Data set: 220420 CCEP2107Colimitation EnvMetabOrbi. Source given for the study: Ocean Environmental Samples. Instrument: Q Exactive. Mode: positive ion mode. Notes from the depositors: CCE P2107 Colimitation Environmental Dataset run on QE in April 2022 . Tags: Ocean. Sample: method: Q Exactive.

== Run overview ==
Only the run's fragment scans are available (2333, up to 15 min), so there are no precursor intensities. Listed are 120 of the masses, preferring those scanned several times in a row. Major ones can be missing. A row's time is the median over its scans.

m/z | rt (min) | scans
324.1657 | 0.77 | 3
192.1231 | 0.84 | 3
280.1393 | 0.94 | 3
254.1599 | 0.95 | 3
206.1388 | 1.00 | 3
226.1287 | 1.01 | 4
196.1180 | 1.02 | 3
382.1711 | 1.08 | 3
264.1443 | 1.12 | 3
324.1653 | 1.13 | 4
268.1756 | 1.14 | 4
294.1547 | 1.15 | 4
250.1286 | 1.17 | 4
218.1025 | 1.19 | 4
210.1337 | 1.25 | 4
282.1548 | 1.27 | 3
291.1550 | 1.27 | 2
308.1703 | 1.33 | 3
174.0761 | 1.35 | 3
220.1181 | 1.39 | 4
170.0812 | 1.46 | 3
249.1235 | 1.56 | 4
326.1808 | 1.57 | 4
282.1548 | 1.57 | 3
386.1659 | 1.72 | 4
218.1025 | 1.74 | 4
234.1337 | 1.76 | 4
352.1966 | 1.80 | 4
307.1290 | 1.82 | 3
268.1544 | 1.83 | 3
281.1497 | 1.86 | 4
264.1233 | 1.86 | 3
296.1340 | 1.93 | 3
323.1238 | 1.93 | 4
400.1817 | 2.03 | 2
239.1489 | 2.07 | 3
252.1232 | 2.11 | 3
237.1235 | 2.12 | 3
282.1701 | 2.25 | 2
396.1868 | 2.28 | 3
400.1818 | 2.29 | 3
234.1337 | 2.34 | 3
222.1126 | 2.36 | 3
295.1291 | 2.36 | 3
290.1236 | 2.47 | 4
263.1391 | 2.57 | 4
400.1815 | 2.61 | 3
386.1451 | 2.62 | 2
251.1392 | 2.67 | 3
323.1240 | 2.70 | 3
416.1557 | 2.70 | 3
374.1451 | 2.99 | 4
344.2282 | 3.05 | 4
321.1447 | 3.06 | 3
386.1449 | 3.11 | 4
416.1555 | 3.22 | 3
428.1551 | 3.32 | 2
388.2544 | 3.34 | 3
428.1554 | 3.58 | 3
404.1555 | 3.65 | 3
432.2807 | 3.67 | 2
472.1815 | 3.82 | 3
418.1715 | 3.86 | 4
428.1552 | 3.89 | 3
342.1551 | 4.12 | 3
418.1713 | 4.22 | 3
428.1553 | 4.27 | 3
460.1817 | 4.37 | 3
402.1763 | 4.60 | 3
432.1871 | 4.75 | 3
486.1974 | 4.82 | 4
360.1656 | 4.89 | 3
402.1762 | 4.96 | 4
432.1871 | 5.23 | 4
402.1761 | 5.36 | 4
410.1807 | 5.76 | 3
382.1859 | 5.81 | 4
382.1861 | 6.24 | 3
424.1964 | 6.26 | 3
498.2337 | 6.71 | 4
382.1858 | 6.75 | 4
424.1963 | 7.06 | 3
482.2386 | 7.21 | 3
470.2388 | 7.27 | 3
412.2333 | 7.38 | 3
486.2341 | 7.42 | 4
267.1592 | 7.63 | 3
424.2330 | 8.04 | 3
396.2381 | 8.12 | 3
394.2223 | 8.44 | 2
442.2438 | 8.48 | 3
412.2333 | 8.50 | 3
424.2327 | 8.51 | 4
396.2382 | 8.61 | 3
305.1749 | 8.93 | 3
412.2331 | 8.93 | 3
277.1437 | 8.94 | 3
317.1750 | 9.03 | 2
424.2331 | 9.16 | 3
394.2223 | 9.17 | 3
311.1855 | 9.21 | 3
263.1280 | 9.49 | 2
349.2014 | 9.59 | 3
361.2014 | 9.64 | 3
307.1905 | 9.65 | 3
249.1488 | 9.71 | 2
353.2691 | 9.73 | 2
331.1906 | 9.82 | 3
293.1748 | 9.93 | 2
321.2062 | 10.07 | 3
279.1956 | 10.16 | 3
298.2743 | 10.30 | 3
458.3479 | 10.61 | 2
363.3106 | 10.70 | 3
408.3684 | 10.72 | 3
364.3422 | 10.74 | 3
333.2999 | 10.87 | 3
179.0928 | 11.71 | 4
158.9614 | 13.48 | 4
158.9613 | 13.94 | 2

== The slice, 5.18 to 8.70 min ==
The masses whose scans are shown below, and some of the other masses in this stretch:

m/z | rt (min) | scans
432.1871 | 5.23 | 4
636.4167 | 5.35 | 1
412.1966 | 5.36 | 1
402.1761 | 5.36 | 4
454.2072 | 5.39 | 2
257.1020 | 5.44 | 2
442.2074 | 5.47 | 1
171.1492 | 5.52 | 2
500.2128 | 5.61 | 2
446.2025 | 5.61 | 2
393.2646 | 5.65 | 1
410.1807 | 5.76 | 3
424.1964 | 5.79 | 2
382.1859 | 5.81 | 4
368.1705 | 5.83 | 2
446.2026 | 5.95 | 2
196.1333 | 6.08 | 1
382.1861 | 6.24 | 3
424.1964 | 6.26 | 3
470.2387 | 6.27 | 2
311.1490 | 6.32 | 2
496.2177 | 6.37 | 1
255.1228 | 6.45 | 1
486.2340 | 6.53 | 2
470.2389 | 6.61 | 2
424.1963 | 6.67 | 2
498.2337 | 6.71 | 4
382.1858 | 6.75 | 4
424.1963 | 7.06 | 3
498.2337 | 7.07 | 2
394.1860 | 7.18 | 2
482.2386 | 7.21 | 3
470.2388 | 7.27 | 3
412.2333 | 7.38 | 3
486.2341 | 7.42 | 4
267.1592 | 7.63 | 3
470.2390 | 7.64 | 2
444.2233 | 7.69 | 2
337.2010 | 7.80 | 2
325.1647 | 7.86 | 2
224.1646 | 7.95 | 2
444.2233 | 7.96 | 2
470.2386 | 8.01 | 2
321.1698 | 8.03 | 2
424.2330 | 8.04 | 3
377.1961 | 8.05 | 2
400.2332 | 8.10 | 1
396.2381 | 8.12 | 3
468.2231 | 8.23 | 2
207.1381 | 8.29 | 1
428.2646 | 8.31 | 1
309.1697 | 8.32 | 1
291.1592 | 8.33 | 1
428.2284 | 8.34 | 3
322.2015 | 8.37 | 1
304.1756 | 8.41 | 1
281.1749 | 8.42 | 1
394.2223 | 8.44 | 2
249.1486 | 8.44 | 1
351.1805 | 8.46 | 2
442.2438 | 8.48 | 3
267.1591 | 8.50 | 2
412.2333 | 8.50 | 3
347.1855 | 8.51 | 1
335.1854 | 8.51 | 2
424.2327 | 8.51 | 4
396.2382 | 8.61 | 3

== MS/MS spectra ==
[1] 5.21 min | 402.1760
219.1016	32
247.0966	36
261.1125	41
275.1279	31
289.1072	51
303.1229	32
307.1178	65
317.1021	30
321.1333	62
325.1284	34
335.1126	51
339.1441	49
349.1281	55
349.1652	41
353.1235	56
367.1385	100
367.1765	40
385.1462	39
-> Fragment formulas: 367.1385 C18H23O8+, 353.1235 C17H21O8+, 321.1333 C17H21O6+, 307.1178 C16H19O6+. Ion C18H28NO9+, likely [M+NH4]+ of C18H24O9; structure open. Estimated probability 0.97.

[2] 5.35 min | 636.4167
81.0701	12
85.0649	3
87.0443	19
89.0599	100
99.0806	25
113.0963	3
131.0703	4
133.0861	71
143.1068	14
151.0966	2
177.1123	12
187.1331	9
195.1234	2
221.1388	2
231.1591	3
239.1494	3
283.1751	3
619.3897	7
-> Assigned product ions: 177.1123 C8H17O4+, 143.1068 C8H15O2+, 133.0861 C6H13O3+, 99.0806 C6H11O+, 89.0599 C4H9O2+, 87.0443 C4H7O2+. Ion C28H62NO14+, likely [M+NH4]+ of C28H58O14; structure open. Estimated probability 0.99.

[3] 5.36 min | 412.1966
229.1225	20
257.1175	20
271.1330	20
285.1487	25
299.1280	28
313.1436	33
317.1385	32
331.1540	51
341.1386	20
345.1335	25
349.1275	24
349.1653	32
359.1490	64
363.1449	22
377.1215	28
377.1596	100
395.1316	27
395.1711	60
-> Peaks explained: 395.1711 C20H27O8+, 377.1596 C20H25O7+, 359.1490 C20H23O6+, 331.1540 C19H23O5+. Ion C20H30NO8+, likely [M+NH4]+ of C20H26O8; structure open. Estimated probability 0.98.

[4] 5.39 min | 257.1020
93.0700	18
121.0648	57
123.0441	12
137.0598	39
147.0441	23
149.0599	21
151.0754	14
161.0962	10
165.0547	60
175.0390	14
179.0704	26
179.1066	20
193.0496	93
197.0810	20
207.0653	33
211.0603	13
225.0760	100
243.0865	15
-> Ion C12H17O6+, likely [M+H]+ of C12H16O6; structure open. Estimated probability 0.99.

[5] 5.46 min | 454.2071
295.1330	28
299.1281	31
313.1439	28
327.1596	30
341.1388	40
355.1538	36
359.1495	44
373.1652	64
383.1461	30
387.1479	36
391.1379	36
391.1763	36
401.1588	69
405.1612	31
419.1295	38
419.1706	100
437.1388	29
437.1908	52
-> Fragments: 419.1706 C22H27O8+, 401.1588 C22H25O7+, 373.1652 C21H25O6+. Composition C22H32NO9+; not identified further. Estimated probability 0.99. Class: Prenol lipids.

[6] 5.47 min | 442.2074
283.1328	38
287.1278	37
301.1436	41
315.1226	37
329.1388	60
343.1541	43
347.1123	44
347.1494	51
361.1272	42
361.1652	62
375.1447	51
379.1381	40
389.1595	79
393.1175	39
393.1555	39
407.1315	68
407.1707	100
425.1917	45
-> Assigned product ions: 407.1707 C21H27O8+, 389.1595 C21H25O7+, 361.1652 C20H25O6+, 329.1388 C19H21O5+. Composition C21H32NO9+; not identified further. Estimated probability 0.99.

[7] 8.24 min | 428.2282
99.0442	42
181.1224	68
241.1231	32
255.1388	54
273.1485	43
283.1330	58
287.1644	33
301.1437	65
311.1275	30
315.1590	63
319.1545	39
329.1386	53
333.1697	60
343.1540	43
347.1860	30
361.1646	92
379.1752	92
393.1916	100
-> Assigned product ions: 393.1916 C21H29O7+, 379.1752 C20H27O7+, 361.1646 C20H25O6+. Ion C21H34NO8+, likely [M+NH4]+ of C21H30O8; structure open. Estimated probability 0.92.

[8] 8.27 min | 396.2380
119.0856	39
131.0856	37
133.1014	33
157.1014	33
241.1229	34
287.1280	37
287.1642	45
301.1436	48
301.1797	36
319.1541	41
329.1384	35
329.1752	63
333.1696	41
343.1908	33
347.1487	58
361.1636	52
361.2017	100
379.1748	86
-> Peaks explained: 361.2017 C21H29O5+, 333.1696 C19H25O5+, 329.1752 C20H25O4+, 319.1541 C18H23O5+, 301.1436 C18H21O4+, 287.1642 C18H23O3+. Ion C21H34NO6+, likely [M+NH4]+ of C21H30O6; structure open. Estimated probability 0.96.

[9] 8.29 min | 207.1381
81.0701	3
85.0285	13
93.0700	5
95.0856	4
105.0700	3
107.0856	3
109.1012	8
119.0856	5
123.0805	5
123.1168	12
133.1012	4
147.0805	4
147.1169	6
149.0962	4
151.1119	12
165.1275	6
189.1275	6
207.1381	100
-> Assigned product ions: 151.1119 C10H15O+, 85.0285 C4H5O2+. Composition C13H19O2+; not identified further. Estimated probability 1.00.

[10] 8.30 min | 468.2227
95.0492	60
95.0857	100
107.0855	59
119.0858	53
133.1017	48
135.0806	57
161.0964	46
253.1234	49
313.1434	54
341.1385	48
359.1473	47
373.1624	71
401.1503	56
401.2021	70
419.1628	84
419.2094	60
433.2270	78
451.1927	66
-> Peaks explained: 95.0857 C7H11+, 95.0492 C6H7O+. Ion C23H34NO9+, likely [M+NH4]+ of C23H30O9; structure open. Estimated probability 0.93.

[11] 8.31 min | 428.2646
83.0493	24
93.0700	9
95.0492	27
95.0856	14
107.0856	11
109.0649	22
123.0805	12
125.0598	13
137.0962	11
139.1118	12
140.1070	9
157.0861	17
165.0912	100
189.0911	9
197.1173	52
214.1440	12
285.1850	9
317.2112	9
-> Fragment formulas: 197.1173 C11H17O3+, 165.0912 C10H13O2+, 95.0492 C6H7O+. Composition C22H38NO7+; not identified further. Estimated probability 1.00.

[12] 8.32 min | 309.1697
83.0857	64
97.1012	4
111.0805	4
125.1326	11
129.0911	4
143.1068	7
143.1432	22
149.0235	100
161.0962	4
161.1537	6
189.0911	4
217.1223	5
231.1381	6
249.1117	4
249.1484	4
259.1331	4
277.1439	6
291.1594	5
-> Ion C17H25O5+, likely [M+H]+ of C17H24O5; structure open. Estimated probability 0.99.

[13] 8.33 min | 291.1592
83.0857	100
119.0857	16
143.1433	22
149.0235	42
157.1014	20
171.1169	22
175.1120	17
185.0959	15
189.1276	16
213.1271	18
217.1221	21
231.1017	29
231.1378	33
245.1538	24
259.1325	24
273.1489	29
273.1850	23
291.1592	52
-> Elutes with scan 12, and the two masses fit one molecule, C17H24O5, as [M+H]+ there and [M+H-H2O]+ here. The ion is then C17H23O4+.

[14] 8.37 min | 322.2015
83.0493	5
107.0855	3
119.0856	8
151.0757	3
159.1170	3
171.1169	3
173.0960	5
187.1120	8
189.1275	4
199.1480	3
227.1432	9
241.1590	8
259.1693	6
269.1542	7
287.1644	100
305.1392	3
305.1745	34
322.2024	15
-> Peaks explained: 305.1745 C18H25O4+, 287.1644 C18H23O3+, 241.1590 C17H21O+, 227.1432 C16H19O+, 187.1120 C13H15O+, 119.0856 C9H11+. Ion C18H28NO4+, likely [M+NH4]+ of C18H24O4; structure open. Estimated probability 0.98.
Candidates for C18H24O4 [M+NH4]+, with the chance of each: 0.14 CC1=CC(=O)C(C)(CCC(=O)O)C2C3CC4CC12CC4(C)O3; 0.13 CC(C=CC1(O)C(C)=C(C2CC2)C(=O)CC1(C)C)=CC(=O)O; 0.06 C=CCC1=C(C)C(O)(C=CC(C)=CC(=O)O)C(C)(C)CC1=O; 0.06 CC12CCC34CC3(CC(=O)O)C(=O)CCC4C1(C)CCC2=O; 0.61 none of these

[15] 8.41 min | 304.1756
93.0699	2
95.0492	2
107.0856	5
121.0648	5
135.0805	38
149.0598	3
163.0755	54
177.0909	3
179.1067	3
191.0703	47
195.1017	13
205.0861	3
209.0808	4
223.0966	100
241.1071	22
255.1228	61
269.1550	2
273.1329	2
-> Assigned product ions: 255.1228 C13H19O5+, 223.0966 C12H15O4+, 191.0703 C11H11O3+, 163.0755 C10H11O2+. Composition C14H26NO6+; not identified further. Estimated probability 1.00.

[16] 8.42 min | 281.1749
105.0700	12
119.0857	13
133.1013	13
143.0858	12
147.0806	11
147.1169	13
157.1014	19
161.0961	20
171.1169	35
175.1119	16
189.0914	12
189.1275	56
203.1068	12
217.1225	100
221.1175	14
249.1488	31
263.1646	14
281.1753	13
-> Fragments: 217.1225 C14H17O2+, 189.1275 C13H17O+. Ion C16H25O4+, likely [M+H]+ of C16H24O4; structure open. Estimated probability 0.97.

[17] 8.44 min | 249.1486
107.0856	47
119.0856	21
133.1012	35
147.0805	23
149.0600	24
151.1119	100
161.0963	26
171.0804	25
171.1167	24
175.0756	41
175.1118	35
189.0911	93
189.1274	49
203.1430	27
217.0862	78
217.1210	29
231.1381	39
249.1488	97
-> Composition C15H21O3+; not identified further. Estimated probability 1.00.

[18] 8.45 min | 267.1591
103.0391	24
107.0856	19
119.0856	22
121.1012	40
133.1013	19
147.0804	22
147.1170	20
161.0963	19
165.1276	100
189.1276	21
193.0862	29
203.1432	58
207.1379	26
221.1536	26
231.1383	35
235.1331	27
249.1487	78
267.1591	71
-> Peaks explained: 249.1487 C15H21O3+, 165.1276 C11H17O+. Composition C15H23O4+; not identified further. Estimated probability 1.00.

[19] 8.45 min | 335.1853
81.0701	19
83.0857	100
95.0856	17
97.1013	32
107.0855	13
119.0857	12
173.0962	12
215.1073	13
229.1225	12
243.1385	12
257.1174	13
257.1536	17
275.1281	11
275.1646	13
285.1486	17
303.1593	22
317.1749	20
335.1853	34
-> Fragments: 317.1749 C19H25O4+, 303.1593 C18H23O4+, 97.1013 C7H13+, 83.0857 C6H11+. Composition C19H27O5+; not identified further. Estimated probability 1.00.

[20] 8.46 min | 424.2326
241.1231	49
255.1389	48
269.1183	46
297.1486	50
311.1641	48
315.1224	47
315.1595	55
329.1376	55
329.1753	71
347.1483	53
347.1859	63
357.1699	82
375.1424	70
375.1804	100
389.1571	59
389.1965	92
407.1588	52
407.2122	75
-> Assigned ions: 389.1965 C22H29O6+, 375.1804 C21H27O6+. Ion C22H34NO7+, likely [M+NH4]+ of C22H30O7; structure open. Estimated probability 0.96.

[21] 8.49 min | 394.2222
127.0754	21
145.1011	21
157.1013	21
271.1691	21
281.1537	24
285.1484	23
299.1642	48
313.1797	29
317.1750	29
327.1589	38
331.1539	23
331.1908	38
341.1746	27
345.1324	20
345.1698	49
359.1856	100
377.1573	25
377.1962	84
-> Peaks explained: 377.1962 C21H29O6+, 359.1856 C21H27O5+, 345.1698 C20H25O5+, 331.1908 C20H27O4+, 327.1589 C20H23O4+, 299.1642 C19H23O3+. Ion C21H32NO6+, likely [M+NH4]+ of C21H28O6; structure open. Estimated probability 0.96.

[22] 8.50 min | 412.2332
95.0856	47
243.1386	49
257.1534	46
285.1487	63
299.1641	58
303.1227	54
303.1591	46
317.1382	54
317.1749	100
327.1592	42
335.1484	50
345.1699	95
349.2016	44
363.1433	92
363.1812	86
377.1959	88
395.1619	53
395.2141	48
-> Peaks explained: 377.1959 C21H29O6+, 363.1812 C20H27O6+, 345.1699 C20H25O5+, 317.1749 C19H25O4+, 299.1641 C19H23O3+, 285.1487 C18H21O3+. Ion C21H34NO7+, likely [M+NH4]+ of C21H30O7; structure open. Estimated probability 0.95.

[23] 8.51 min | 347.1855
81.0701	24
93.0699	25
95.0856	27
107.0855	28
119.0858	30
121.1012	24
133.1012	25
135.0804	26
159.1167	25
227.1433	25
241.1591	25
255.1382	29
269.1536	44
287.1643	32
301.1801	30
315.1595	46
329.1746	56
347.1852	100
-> Assigned ions: 329.1746 C20H25O4+, 315.1595 C19H23O4+, 269.1536 C18H21O2+. Composition C20H27O5+; not identified further. Estimated probability 1.00.

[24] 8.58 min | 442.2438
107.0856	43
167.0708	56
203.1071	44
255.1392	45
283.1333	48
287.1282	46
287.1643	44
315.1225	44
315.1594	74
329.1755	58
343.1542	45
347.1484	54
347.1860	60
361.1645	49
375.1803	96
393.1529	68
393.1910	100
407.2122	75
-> Fragment formulas: 393.1910 C21H29O7+, 375.1803 C21H27O6+, 315.1594 C19H23O4+. Ion C22H36NO8+, likely [M+NH4]+ of C22H32O8; structure open. Estimated probability 0.97.

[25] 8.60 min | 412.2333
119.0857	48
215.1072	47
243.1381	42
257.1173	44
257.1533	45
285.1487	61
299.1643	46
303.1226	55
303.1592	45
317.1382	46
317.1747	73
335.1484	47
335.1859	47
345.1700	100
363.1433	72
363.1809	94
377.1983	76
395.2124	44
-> Fragments: 363.1809 C20H27O6+, 345.1700 C20H25O5+. Ion C21H34NO7+, likely [M+NH4]+ of C21H30O7; structure open. Estimated probability 0.99.

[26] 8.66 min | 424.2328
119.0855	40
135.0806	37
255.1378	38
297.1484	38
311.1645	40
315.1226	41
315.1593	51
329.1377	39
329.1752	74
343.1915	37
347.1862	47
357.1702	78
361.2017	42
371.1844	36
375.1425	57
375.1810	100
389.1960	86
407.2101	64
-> Fragments: 389.1960 C22H29O6+, 375.1810 C21H27O6+, 357.1702 C21H25O5+. Ion C22H34NO7+, likely [M+NH4]+ of C22H30O7; structure open. Estimated probability 0.94.

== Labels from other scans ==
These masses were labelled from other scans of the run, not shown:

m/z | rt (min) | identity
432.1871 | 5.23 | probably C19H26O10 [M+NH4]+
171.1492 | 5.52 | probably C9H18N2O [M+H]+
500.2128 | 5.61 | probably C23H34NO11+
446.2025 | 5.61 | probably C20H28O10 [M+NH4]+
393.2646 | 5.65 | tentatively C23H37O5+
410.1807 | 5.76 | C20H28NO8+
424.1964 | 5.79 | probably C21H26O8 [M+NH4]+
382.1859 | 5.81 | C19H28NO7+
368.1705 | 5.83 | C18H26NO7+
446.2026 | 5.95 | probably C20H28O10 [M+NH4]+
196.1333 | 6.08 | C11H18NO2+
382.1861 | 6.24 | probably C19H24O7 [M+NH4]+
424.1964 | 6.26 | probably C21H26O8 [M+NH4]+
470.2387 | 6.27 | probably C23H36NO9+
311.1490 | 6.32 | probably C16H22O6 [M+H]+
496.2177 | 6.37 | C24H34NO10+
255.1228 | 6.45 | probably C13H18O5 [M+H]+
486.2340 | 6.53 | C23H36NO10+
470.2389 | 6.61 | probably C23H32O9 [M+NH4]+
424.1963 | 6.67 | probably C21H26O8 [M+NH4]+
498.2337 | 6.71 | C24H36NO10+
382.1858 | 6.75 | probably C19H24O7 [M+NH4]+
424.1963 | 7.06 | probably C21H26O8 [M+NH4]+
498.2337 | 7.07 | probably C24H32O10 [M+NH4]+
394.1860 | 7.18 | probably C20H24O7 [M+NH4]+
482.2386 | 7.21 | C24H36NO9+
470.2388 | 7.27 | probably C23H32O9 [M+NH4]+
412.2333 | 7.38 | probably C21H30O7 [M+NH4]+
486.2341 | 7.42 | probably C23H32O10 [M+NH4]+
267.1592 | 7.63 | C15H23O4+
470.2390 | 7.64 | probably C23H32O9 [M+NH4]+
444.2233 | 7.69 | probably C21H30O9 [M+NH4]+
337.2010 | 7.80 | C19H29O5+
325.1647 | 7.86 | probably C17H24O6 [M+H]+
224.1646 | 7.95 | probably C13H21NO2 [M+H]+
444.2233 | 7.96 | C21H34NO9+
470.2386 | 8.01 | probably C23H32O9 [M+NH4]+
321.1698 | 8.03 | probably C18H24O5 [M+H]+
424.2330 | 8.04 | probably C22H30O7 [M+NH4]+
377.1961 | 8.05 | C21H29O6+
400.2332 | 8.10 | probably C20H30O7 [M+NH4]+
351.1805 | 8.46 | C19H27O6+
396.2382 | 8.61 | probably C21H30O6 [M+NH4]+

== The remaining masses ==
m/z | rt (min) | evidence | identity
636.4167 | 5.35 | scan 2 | probably C28H58O14 [M+NH4]+, in a PEG-type series, so probably a contaminant
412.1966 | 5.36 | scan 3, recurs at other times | probably C20H26O8 [M+NH4]+ (perhaps background, or a peak's tail)
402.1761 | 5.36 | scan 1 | probably C18H24O9 [M+NH4]+
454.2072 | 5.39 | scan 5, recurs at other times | C22H32NO9+ (perhaps background, or a peak's tail)
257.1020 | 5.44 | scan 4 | probably C12H16O6 [M+H]+
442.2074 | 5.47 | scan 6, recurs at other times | C21H32NO9+ (perhaps background, or a peak's tail)
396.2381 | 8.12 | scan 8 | probably C21H30O6 [M+NH4]+
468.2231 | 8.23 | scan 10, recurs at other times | probably C23H30O9 [M+NH4]+ (perhaps background, or a peak's tail)
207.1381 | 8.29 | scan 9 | C13H19O2+
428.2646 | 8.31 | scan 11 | C22H38NO7+
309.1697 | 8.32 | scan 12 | probably C17H24O5 [M+H]+
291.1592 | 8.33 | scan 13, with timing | probably [M+H-H2O]+ of the molecule that gives 309.1697 (C17H24O5)
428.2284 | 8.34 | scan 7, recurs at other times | probably C21H30O8 [M+NH4]+ (perhaps background, or a peak's tail)
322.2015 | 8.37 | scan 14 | probably C18H24O4 [M+NH4]+
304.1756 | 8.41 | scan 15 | C14H26NO6+
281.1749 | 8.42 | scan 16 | probably C16H24O4 [M+H]+
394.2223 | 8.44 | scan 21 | probably C21H28O6 [M+NH4]+
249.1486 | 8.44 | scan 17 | C15H21O3+
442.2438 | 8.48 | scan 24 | probably C22H32O8 [M+NH4]+
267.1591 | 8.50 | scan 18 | C15H23O4+
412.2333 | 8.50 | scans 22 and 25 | probably C21H30O7 [M+NH4]+
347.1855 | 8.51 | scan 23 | C20H27O5+
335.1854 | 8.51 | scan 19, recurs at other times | C19H27O5+ (perhaps background, or a peak's tail)
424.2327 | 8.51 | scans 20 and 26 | probably C22H30O7 [M+NH4]+

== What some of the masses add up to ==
- At 8.32 min, 2 masses probably come from one molecule, C17H24O5: 309.1697 [M+H]+ and 291.1592 [M+H-H2O]+.